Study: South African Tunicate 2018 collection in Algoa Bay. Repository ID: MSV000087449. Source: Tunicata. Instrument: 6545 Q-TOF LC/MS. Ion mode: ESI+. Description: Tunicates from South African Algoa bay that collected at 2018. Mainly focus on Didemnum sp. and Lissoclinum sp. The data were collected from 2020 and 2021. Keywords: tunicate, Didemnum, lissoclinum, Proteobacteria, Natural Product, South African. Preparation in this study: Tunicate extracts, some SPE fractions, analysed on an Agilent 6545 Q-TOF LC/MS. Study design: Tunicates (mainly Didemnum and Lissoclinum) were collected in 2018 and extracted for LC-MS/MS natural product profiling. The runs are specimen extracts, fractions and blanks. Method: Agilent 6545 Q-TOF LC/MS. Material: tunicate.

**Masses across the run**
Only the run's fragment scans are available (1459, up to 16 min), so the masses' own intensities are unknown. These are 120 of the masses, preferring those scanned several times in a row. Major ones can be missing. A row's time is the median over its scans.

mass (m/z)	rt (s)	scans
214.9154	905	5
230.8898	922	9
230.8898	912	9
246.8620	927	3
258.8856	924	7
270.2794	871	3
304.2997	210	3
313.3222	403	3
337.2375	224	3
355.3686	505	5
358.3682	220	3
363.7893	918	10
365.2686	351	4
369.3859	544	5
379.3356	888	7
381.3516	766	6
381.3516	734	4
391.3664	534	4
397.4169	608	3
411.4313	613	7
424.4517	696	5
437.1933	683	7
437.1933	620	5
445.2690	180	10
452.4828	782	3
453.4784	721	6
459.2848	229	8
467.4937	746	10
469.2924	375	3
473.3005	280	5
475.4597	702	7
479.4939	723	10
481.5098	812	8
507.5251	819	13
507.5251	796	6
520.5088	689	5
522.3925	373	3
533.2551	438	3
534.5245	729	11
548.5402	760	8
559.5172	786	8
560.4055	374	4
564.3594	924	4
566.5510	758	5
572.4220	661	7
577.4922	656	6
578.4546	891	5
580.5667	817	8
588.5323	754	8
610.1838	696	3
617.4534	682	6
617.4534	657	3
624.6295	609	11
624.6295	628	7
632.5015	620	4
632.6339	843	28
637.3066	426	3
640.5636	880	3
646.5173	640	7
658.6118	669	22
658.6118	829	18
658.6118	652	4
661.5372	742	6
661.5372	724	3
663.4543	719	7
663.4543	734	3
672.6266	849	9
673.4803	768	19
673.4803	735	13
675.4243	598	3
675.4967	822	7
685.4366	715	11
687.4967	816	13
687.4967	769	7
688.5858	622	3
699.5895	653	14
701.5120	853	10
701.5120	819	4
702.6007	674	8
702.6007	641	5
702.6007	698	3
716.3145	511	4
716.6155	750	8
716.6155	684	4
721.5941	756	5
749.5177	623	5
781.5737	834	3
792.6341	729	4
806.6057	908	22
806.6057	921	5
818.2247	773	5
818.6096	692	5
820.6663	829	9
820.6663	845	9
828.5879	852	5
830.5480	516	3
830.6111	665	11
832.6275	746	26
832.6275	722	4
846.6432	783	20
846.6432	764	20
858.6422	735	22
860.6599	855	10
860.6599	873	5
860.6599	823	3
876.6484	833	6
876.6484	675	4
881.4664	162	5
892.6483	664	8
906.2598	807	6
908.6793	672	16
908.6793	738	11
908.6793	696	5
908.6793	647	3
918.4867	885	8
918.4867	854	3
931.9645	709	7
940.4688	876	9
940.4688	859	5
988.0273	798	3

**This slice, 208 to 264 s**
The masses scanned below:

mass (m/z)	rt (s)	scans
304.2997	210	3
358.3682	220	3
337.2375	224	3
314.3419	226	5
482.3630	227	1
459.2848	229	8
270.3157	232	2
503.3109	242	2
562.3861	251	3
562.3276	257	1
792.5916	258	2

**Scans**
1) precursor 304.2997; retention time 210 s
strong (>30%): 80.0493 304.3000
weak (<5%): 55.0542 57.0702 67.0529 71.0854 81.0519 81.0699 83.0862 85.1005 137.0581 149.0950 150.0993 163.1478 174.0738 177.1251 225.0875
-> [M]+ of C21H38N: Cetylpyridinium, CCCCCCCCCCCCCCCC[n+]1ccccc1, or an isomer much like it. Class: Pyridines and derivatives.
Fragment ions: 55.0542 C4H7+; 57.0702 C4H9+; 71.0854 C5H11+; 80.0493 C5H6N+; 81.0699 C6H9+; 304.3000 precursor

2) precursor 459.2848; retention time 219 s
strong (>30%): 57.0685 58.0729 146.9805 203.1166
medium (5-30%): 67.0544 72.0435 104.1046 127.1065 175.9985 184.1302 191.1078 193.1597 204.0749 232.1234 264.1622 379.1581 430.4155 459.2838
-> By mass alone: 72.0435 C3H6NO+, 67.0544 C5H7+.

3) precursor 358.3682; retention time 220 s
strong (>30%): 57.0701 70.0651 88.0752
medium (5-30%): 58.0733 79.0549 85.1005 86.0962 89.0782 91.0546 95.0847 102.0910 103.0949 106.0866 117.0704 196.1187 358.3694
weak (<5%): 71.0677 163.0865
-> Ion formula C22H48NO2+; adduct and structure open.
Fragment ions: 57.0701 C4H9+; 79.0549 C6H7+; 85.1005 C6H13+; 95.0847 C7H11+; 358.3694 precursor

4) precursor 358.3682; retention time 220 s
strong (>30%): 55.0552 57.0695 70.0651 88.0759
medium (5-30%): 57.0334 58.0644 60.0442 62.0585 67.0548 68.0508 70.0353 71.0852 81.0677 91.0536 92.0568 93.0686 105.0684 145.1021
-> C22H48NO2+; most likely C22H47NO2 as [M+H]+. No structure assigned.
Chance of each structure: Stearyldiethanolamine, CCCCCCCCCCCCCCCCCCN(CCO)CCO as [M+H]+ (0.13); Butyl stearate, CCCCCCCCCCCCCCCCCC(=O)OCCCC as [M+NH4]+ (0.05); not listed (0.82)
Fragment ions: 57.0334 C3H5O+; 57.0695 C4H9+; 58.0644 C3H8N+; 60.0442 C2H6NO+; 67.0548 C5H7+; 70.0651 C4H8N+; 71.0852 C5H11+; 88.0759 C4H10NO+

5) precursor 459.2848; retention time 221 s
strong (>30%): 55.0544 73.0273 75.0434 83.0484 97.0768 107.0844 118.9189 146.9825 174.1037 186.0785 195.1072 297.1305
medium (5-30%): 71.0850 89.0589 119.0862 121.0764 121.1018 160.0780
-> By mass alone: 121.1018 C9H13+, 119.0862 C9H11+, 89.0589 C4H9O2+, 75.0434 C3H7O2+, 71.0850 C5H11+, 55.0544 C4H7+. Possible markers: 89.0589 (polyethylene glycol unit).

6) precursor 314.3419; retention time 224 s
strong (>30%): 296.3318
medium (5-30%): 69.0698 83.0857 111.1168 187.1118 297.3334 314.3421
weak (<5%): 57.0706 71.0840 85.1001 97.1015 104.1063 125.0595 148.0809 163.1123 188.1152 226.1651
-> Likely the lipid SPB 20:0;O (C20H43NO, [M+H]+).
Fragment ions: 69.0698 C5H9+; 83.0857 C6H11+; 111.1168 C8H15+; 296.3318 C20H42N+; 314.3421 precursor

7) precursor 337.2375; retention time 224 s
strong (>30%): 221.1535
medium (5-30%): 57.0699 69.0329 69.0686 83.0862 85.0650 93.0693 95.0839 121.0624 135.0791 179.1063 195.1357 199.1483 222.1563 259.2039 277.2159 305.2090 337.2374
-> Ion formula C20H33O4+; adduct and structure open.
Fragment ions: 57.0699 C4H9+; 69.0329 C4H5O+; 83.0862 C6H11+; 85.0650 C5H9O+; 93.0693 C7H9+; 179.1063 C11H15O2+; 221.1535 C14H21O2+; 259.2039 C18H27O+; 277.2159 C18H29O2+; 305.2090 C19H29O3+; 337.2374 precursor

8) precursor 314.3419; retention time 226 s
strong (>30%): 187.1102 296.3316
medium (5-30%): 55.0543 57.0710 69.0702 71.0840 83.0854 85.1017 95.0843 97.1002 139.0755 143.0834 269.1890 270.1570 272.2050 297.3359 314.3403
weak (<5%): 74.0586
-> C20H44NO+; most likely C20H43NO as [M+H]+. No structure assigned.
Chance of each structure for C20H43NO [M+H]+: Paecilaminol, CCC(C)CC(C)CCCCCCCCCCC(O)C(C)N (0.08); 1-amino-4-heptyltridecan-2-ol, CCCCCCCCCC(CCCCCCC)CC(O)CN (0.04); not listed (0.88)
Fragment ions: 55.0543 C4H7+; 69.0702 C5H9+; 83.0854 C6H11+; 85.1017 C6H13+; 97.1002 C7H13+; 296.3316 C20H42N+; 314.3403 precursor

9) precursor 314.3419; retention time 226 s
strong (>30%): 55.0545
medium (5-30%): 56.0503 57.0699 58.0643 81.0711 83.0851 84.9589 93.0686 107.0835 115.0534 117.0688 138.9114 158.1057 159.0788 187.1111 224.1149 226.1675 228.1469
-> Ion formula probably C20H44NO+.
Fragment ions: 55.0545 C4H7+; 56.0503 C3H6N+; 57.0699 C4H9+; 58.0643 C3H8N+; 83.0851 C6H11+

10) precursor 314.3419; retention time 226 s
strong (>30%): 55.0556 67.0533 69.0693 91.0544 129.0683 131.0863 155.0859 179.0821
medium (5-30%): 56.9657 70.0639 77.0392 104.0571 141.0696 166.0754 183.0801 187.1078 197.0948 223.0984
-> Ion formula probably C20H44NO+.

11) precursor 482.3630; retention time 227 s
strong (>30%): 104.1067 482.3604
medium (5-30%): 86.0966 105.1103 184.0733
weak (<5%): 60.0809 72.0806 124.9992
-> [M+H]+ of LPC O-16:0, C24H52NO6P; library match, given at the level the spectrum supports.
Fragment ions: 60.0809 C3H10N+; 86.0966 C5H12N+; 104.1067 C5H14NO+; 124.9992 C2H6O4P+; 184.0733 C5H15NO4P+; 482.3604 precursor

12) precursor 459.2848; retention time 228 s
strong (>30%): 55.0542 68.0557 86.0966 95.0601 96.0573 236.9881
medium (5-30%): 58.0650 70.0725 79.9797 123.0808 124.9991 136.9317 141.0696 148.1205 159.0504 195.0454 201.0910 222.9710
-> By mass alone: 141.0696 C11H9+, 123.0808 C8H11O+, 95.0601 C5H7N2+, 86.0966 C5H12N+, 58.0650 C3H8N+, 55.0542 C4H7+. Possible markers: 86.0966 (leucine or isoleucine immonium).

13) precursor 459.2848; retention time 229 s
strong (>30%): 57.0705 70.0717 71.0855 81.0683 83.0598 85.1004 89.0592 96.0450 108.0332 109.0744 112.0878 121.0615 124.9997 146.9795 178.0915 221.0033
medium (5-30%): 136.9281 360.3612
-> By mass alone: 96.0450 C5H6NO+, 89.0592 C4H9O2+, 85.1004 C6H13+, 83.0598 C4H7N2+, 71.0855 C5H11+, 57.0705 C4H9+. Possible markers: 89.0592 (polyethylene glycol unit).

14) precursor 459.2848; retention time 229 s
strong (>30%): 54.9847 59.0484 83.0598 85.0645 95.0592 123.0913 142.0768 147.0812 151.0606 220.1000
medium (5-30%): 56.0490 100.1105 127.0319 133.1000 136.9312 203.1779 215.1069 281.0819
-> By mass alone: 123.0913 C7H11N2+, 83.0598 C4H7N2+, 59.0484 C3H7O+, 56.0490 C3H6N+.

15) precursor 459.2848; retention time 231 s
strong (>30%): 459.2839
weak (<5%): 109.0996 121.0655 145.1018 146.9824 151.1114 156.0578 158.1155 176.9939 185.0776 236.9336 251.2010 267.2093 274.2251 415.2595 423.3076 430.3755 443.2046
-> Precursor loses HCl to 423.3076. By mass alone: 145.1018 C11H13+.

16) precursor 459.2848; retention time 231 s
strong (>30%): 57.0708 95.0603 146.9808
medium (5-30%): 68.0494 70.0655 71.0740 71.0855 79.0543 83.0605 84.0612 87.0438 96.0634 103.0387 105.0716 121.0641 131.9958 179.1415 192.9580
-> By mass alone: 103.0387 C4H7O3+, 95.0603 C5H7N2+, 87.0438 C4H7O2+, 83.0605 C4H7N2+, 79.0543 C6H7+, 71.0855 C5H11+, 70.0655 C4H8N+, 68.0494 C4H6N+. Possible markers: 70.0655 (proline immonium).

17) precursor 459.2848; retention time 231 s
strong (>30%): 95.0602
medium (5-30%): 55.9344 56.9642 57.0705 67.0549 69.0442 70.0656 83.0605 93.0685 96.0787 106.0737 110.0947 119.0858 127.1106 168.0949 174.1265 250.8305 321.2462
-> By mass alone: 174.1265 C12H16N+, 119.0858 C9H11+, 95.0602 C5H7N2+, 83.0605 C4H7N2+, 70.0656 C4H8N+, 69.0442 C3H5N2+, 67.0549 C5H7+, 57.0705 C4H9+.

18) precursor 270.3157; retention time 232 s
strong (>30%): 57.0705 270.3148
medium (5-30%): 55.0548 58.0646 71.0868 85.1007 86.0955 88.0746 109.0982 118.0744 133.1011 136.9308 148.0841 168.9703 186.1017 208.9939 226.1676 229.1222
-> Ion formula C18H40N+; adduct and structure open. Class: Organonitrogen compounds.
Fragment ions: 55.0548 C4H7+; 57.0705 C4H9+; 58.0646 C3H8N+; 85.1007 C6H13+; 86.0955 C5H12N+; 270.3148 precursor

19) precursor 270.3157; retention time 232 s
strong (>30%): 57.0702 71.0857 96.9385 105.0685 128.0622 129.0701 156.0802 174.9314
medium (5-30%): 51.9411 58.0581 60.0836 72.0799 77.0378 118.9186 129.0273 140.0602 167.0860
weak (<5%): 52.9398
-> Ion formula C18H40N+; adduct and structure open.

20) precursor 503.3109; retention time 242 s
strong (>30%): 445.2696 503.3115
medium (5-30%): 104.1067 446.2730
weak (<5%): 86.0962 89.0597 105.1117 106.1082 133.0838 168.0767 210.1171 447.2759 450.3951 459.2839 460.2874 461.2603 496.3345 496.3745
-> By mass alone: 104.1067 C5H14NO+, 89.0597 C4H9O2+, 86.0962 C5H12N+. Possible markers: 104.1067 (choline).

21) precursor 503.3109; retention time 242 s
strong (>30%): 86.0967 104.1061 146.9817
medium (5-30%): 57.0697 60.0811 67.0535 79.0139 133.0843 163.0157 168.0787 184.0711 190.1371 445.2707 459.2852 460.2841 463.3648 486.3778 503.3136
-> By mass alone: 104.1061 C5H14NO+, 86.0967 C5H12N+, 67.0535 C5H7+, 60.0811 C3H10N+, 57.0697 C4H9+. Possible markers: 104.1061 (choline).

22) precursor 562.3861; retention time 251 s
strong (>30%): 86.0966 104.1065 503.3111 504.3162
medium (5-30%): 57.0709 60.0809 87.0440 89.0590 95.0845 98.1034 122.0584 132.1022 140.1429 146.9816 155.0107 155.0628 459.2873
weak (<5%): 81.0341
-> C27H58NNaO7P+; most likely C27H58NO7P as [M+Na]+. No structure assigned. Class: Glycerophospholipids.
Fragment ions: 60.0809 C3H10N+; 81.0341 C5H5O+; 86.0966 C5H12N+; 87.0440 C4H7O2+; 95.0845 C7H11+; 104.1065 C5H14NO+; 132.1022 C6H14NO2+; 140.1429 C9H18N+; 146.9816 C2H5NaO4P+; 503.3111 C24H49NaO7P+

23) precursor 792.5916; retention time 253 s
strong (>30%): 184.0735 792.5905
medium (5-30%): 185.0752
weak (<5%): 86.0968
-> [M+H]+ of PC O-38:6, C46H82NO7P (rule-based lipid annotation).
Fragment ions: 184.0735 C5H15NO4P+; 792.5905 precursor

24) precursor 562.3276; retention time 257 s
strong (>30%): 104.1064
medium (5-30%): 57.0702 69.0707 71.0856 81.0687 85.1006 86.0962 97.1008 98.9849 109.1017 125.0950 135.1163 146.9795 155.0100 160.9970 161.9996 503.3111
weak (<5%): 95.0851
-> Tentatively the lipid LPC 18:0 (C26H54NO7P, [M+K]+). This ion alone may not settle the call.
Fragment ions: 57.0702 C4H9+; 69.0707 C5H9+; 71.0856 C5H11+; 85.1006 C6H13+; 86.0962 C5H12N+; 95.0851 C7H11+; 97.1008 C7H13+; 104.1064 C5H14NO+; 109.1017 C8H13+; 125.0950 C8H13O+; 135.1163 C10H15+

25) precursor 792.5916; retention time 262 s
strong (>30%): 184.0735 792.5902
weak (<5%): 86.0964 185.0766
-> Likely the lipid PC O-38:6 (C46H82NO7P, [M+H]+).
Fragment ions: 184.0735 C5H15NO4P+; 792.5902 precursor

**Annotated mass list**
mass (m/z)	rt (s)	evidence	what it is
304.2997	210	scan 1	Cetylpyridinium or an isomer, C21H38N [M]+, usually a lab contaminant
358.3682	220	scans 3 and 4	probably C22H47NO2 [M+H]+
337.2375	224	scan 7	C20H33O4+
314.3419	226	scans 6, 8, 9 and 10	likely SPB 20:0;O, C20H43NO [M+H]+
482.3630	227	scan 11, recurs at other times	putatively LPC O-16:0, C24H52NO6P [M+H]+ (perhaps background, or a peak's tail)
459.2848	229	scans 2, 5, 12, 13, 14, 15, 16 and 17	not assigned
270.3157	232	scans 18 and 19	C18H40N+
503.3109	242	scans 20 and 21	not assigned
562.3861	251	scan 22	probably C27H58NO7P [M+Na]+
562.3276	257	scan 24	tentatively LPC 18:0, C26H54NO7P [M+K]+
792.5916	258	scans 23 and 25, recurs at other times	PC O-38:6, C46H82NO7P [M+H]+ (perhaps background, or a peak's tail)